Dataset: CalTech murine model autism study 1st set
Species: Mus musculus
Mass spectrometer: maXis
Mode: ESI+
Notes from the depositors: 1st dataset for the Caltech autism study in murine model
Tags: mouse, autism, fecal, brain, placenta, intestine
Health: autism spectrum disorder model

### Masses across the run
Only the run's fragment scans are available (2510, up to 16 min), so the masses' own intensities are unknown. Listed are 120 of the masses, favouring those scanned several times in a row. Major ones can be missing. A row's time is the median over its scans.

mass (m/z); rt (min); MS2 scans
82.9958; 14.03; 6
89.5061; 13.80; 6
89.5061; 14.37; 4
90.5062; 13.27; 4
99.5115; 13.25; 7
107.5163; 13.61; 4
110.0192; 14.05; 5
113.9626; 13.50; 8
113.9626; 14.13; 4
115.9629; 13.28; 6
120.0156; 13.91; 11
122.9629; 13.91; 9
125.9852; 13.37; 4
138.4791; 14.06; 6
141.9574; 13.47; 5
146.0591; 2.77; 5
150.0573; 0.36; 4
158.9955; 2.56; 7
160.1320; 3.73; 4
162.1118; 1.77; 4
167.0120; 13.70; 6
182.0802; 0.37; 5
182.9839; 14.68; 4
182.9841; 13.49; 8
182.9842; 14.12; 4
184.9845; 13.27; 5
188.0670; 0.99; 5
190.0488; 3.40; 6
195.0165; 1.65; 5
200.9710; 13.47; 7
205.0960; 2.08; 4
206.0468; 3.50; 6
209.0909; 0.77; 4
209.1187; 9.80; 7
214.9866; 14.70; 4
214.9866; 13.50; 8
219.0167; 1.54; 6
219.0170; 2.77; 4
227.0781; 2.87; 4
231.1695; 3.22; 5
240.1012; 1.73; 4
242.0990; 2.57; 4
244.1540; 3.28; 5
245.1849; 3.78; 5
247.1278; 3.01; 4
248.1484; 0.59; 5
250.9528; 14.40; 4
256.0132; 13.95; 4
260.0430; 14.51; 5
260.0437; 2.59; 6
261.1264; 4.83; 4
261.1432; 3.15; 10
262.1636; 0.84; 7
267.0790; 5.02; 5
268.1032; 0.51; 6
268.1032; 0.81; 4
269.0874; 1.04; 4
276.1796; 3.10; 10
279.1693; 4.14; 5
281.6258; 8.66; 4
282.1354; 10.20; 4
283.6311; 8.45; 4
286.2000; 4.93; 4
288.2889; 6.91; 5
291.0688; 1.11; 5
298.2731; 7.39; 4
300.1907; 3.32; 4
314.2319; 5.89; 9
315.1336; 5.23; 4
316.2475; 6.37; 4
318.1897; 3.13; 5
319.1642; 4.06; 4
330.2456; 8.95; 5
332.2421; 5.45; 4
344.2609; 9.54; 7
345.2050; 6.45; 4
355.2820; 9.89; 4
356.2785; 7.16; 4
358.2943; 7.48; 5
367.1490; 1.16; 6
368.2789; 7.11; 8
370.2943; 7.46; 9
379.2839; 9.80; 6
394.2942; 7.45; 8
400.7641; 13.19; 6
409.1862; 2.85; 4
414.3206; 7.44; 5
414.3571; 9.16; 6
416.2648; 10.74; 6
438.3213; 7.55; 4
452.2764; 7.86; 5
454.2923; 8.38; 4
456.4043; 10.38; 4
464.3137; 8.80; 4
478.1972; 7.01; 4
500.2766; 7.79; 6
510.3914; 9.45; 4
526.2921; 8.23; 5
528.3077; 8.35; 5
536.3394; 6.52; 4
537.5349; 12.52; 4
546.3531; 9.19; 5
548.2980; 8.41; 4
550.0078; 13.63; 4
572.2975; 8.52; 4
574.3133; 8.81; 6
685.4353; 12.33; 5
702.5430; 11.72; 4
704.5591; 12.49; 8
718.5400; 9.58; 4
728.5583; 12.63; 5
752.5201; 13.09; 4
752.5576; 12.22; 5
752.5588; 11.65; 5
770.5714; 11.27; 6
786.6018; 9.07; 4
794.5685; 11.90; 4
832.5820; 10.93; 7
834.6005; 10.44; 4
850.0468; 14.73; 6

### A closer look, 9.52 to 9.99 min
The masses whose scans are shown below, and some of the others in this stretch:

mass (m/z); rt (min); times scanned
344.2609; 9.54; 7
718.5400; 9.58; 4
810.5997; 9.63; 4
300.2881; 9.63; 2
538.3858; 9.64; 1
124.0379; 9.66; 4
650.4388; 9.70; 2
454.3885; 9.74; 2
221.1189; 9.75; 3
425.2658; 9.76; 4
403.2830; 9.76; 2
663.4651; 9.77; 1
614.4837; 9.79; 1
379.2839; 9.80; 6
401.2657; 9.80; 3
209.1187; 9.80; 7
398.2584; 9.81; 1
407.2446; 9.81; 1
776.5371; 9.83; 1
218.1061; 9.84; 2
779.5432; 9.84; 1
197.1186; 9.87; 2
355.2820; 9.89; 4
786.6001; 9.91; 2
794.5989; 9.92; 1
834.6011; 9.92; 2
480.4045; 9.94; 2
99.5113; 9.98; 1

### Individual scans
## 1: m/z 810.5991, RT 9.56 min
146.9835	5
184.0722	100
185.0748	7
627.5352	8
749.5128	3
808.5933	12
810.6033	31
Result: C46H85NO8P+; most likely C46H84NO8P as [M+H]+. No structure assigned. (p = 0.91).
Annotated peaks: 146.9835 = C4H4O4P+; 184.0722 = C5H15NO4P+; 810.6033 = C46H85NO8P+ precursor

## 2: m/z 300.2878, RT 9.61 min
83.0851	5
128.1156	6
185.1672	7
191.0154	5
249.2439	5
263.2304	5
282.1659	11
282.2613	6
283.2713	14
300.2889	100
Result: Tentative composition C18H38NO2+. A better scan would help confirm this.

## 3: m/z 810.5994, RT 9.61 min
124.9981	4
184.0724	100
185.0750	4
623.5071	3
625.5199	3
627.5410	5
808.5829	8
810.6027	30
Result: Level 3: PC 38:4 | C46H84NO8P | [M+H]+.
Annotated peaks: 124.9981 = C2H6O4P+; 184.0724 = C5H15NO4P+; 627.5410 = C38H76O4P+; 810.6027 = C46H85NO8P+ precursor

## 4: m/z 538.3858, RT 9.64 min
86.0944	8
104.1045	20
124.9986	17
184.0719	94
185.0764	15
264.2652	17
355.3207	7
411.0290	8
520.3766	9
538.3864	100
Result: C27H57NO7P+; most likely C27H56NO7P as [M+H]+. No structure assigned. (p = 0.82). Likely class: Glycerophospholipids.
Annotated peaks: 124.9986 = C2H6O4P+; 184.0719 = C5H15NO4P+; 264.2652 = C18H34N+; 520.3766 = C27H55NO6P+; 538.3864 = C27H57NO7P+ precursor

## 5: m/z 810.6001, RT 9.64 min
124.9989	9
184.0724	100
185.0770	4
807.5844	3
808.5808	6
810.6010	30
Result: Fragments are those of a phosphatidylcholine. Mass fits PC 38:4, C46H84NO8P, as [M+H]+. Sum composition; the individual chains are not resolved.
Annotated peaks: 124.9989 = C2H6O4P+; 184.0724 = C5H15NO4P+; 810.6010 = C46H85NO8P+ precursor

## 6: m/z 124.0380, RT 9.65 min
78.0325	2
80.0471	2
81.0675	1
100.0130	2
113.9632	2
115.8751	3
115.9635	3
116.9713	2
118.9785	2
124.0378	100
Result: Tentative composition C6H6NO2+. A better scan would help confirm this.

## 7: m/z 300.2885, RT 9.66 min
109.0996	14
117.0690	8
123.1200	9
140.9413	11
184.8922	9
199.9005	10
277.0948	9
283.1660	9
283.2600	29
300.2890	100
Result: Tentative composition C18H38NO2+.

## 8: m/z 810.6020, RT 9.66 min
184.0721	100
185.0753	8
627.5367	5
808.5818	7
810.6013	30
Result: C46H85NO8P+; most likely C46H84NO8P as [M+H]+. No structure assigned. (p = 0.94).
Annotated peaks: 184.0721 = C5H15NO4P+; 810.6013 = C46H85NO8P+ precursor

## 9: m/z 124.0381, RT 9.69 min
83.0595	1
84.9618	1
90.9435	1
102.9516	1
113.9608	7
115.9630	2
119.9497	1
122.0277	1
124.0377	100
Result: Tentative composition C6H6NO2+. A better scan would help confirm this.

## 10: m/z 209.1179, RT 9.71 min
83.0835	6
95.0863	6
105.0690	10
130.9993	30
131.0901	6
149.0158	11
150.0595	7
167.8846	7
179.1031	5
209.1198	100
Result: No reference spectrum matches. Formula: undetermined. Fragments with one fitting formula: 105.0690 C8H9+.

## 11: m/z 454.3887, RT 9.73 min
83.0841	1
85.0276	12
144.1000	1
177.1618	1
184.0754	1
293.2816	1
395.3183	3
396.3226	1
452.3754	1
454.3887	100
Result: A weak lead: CAR 20:1, C27H52NO4, [M]+. (p = 0.60).
Annotated peaks: 83.0841 = C6H11+; 85.0276 = C4H5O2+; 144.1000 = C7H14NO2+; 177.1618 = C13H21+; 293.2816 = C20H37O+; 454.3887 = C27H52NO4+ precursor

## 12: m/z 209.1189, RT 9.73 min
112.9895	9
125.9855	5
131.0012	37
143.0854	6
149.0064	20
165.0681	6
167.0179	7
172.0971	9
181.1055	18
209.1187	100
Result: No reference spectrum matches. Formula: undetermined. Fragments with one fitting formula: 143.0854 C11H11+.

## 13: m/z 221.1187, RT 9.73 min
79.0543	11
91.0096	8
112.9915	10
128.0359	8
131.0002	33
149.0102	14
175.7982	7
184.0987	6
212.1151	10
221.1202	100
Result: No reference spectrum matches. Formula: undetermined. Fragments with one fitting formula: 79.0543 C6H7+.

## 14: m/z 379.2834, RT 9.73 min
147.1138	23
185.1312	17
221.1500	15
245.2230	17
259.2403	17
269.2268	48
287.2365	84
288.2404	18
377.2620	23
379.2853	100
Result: The ion is C23H39O4+.

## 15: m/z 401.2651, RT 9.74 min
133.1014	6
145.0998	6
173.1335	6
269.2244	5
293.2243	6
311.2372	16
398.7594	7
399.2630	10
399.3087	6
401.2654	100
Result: Tentative composition C23H38NaO4+. This ion alone may not settle the call.

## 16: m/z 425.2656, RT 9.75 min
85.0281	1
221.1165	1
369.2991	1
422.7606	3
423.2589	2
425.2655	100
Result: The ion is C25H38NaO4+. This ion alone may not settle the call.

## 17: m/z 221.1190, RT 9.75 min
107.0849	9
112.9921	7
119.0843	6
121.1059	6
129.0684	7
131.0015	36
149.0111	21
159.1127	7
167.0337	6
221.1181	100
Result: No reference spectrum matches. Formula: undetermined.

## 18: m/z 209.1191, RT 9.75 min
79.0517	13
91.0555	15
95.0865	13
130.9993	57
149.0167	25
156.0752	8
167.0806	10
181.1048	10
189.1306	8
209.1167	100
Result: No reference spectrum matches. Formula: undetermined.

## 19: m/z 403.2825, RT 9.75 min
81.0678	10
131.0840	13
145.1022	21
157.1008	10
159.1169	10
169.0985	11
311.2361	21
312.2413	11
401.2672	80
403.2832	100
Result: Tentative composition C25H39O4+.

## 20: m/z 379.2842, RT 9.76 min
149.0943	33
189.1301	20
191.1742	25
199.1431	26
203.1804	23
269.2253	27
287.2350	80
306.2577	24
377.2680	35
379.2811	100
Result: The ion is C23H39O4+.

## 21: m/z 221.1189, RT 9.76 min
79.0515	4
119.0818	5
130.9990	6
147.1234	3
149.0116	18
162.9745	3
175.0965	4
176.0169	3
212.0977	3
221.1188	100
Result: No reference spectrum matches. Formula: undetermined. Fragments with one fitting formula: 147.1234 C5H15N4O+.

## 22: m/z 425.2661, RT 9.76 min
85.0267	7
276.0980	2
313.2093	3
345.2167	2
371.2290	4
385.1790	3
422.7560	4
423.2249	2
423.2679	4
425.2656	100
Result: Tentative composition C25H38NaO4+. This ion alone may not settle the call.

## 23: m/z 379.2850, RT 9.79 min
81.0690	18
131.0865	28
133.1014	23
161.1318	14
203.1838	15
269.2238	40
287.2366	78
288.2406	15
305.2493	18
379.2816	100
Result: Tentative composition C23H39O4+. (p = 0.86).
Annotated peaks: 81.0690 = C6H9+; 133.1014 = C10H13+; 161.1318 = C12H17+; 269.2238 = C20H29+; 287.2366 = C20H31O+; 379.2816 = C23H39O4+ precursor

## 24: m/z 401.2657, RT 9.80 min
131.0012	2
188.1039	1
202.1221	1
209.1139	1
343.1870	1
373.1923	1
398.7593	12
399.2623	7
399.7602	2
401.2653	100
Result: The ion is C23H38NaO4+. This ion alone may not settle the call.

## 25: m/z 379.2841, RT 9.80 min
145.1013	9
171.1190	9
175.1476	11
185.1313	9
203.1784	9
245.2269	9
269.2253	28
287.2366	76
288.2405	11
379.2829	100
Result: The ion is C23H39O4+. (p = 1.00).
Annotated peaks: 145.1013 = C11H13+; 175.1476 = C13H19+; 185.1313 = C14H17+; 203.1784 = C15H23+; 245.2269 = C18H29+; 269.2253 = C20H29+; 287.2366 = C20H31O+; 379.2829 = C23H39O4+ precursor

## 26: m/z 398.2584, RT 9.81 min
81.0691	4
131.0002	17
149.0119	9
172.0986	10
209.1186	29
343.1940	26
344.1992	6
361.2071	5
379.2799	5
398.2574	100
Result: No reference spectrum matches. Formula: undetermined. Fragments with one fitting formula: 81.0691 C6H9+.

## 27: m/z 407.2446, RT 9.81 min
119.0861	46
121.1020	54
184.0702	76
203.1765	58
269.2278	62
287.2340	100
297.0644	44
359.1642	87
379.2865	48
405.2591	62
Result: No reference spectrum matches. Formula: undetermined. Fragments with one fitting formula: 119.0861 C9H11+.

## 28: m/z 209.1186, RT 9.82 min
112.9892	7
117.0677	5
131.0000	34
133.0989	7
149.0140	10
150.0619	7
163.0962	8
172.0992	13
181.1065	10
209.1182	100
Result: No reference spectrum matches. Formula: undetermined.

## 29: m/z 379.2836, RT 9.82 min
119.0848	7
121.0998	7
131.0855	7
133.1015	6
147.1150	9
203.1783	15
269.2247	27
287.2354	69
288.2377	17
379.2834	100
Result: The ion is C23H39O4+. (p = 1.00).
Annotated peaks: 119.0848 = C9H11+; 121.0998 = C9H13+; 131.0855 = C10H11+; 133.1015 = C10H13+; 147.1150 = C11H15+; 203.1783 = C15H23+; 269.2247 = C20H29+; 287.2354 = C20H31O+; 379.2834 = C23H39O4+ precursor

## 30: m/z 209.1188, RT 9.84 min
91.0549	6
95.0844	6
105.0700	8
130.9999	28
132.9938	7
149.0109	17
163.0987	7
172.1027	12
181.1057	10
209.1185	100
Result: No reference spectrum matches. Formula: undetermined. Fragments with one fitting formula: 105.0700 C8H9+, 91.0549 C7H7+. Often a marker: 91.0549 (benzyl or tropylium); isomers are possible.

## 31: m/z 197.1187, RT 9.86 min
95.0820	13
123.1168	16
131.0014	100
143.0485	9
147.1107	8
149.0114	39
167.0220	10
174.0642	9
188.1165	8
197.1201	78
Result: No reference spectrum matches. Formula: undetermined. Fragments with one fitting formula: 123.1168 C9H15+.

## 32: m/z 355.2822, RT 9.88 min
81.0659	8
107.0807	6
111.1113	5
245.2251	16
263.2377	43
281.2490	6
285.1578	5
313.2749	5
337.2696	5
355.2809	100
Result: The ion is C21H39O4+.

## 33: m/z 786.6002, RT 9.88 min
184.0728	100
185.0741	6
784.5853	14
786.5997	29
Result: Fragments are those of a phosphatidylcholine. Mass fits PC 36:2, C44H84NO8P, as [M+H]+. Sum composition; the individual chains are not resolved.
Annotated peaks: 184.0728 = C5H15NO4P+; 786.5997 = C44H85NO8P+ precursor

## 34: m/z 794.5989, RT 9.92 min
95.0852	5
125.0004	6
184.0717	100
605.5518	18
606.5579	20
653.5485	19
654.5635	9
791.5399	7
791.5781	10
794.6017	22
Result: Tentative composition C46H85NO7P+. (p = 0.58).
Annotated peaks: 95.0852 = C7H11+; 125.0004 = C2H6O4P+; 184.0717 = C5H15NO4P+; 794.6017 = C46H85NO7P+ precursor

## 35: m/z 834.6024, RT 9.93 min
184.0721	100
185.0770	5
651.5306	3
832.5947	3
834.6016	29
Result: Lipid: PC 40:6 (C48H84NO8P, [M+H]+).
Annotated peaks: 184.0721 = C5H15NO4P+; 834.6016 = C48H85NO8P+ precursor

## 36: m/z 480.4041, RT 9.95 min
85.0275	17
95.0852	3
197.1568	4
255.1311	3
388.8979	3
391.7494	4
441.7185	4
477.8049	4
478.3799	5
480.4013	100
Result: Tentative composition C29H54NO4+.

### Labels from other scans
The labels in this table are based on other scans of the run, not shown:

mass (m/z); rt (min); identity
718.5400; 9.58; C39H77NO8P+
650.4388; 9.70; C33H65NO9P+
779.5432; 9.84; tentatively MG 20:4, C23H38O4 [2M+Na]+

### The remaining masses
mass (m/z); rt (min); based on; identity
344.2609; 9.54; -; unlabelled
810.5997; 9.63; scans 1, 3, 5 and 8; PC 38:4, C46H84NO8P [M+H]+
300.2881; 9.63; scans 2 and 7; tentatively C18H38NO2+
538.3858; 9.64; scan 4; probably C27H56NO7P [M+H]+
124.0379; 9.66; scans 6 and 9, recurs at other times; tentatively C6H6NO2+ (perhaps background, or a peak's tail)
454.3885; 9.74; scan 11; tentatively CAR 20:1, C27H52NO4 [M]+
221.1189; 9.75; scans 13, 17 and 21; unlabelled
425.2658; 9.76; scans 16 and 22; probably C25H38NaO4+
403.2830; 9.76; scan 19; tentatively C25H39O4+
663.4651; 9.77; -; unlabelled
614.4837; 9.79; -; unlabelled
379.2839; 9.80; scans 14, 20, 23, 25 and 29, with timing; probably [M+H]+ of the molecule that gives 779.5432 (tentatively MG 20:4)
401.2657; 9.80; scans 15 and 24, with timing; probably [M+Na]+ of the molecule that gives 779.5432 (tentatively MG 20:4)
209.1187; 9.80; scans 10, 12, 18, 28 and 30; unlabelled
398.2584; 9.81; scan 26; unlabelled
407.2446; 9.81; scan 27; unlabelled
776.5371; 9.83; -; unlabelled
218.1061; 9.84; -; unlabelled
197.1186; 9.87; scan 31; unlabelled
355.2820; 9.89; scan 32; probably C21H39O4+
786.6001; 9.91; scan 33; PC 36:2, C44H84NO8P [M+H]+
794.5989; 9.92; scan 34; tentatively C46H85NO7P+
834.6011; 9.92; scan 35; PC 40:6, C48H84NO8P [M+H]+
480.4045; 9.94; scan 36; tentatively C29H54NO4+
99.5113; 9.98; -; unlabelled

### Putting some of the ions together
- At 9.84 min, 3 masses probably come from one molecule, tentatively MG 20:4 (C23H38O4): 779.5432 [2M+Na]+, 379.2839 [M+H]+ and 401.2657 [M+Na]+.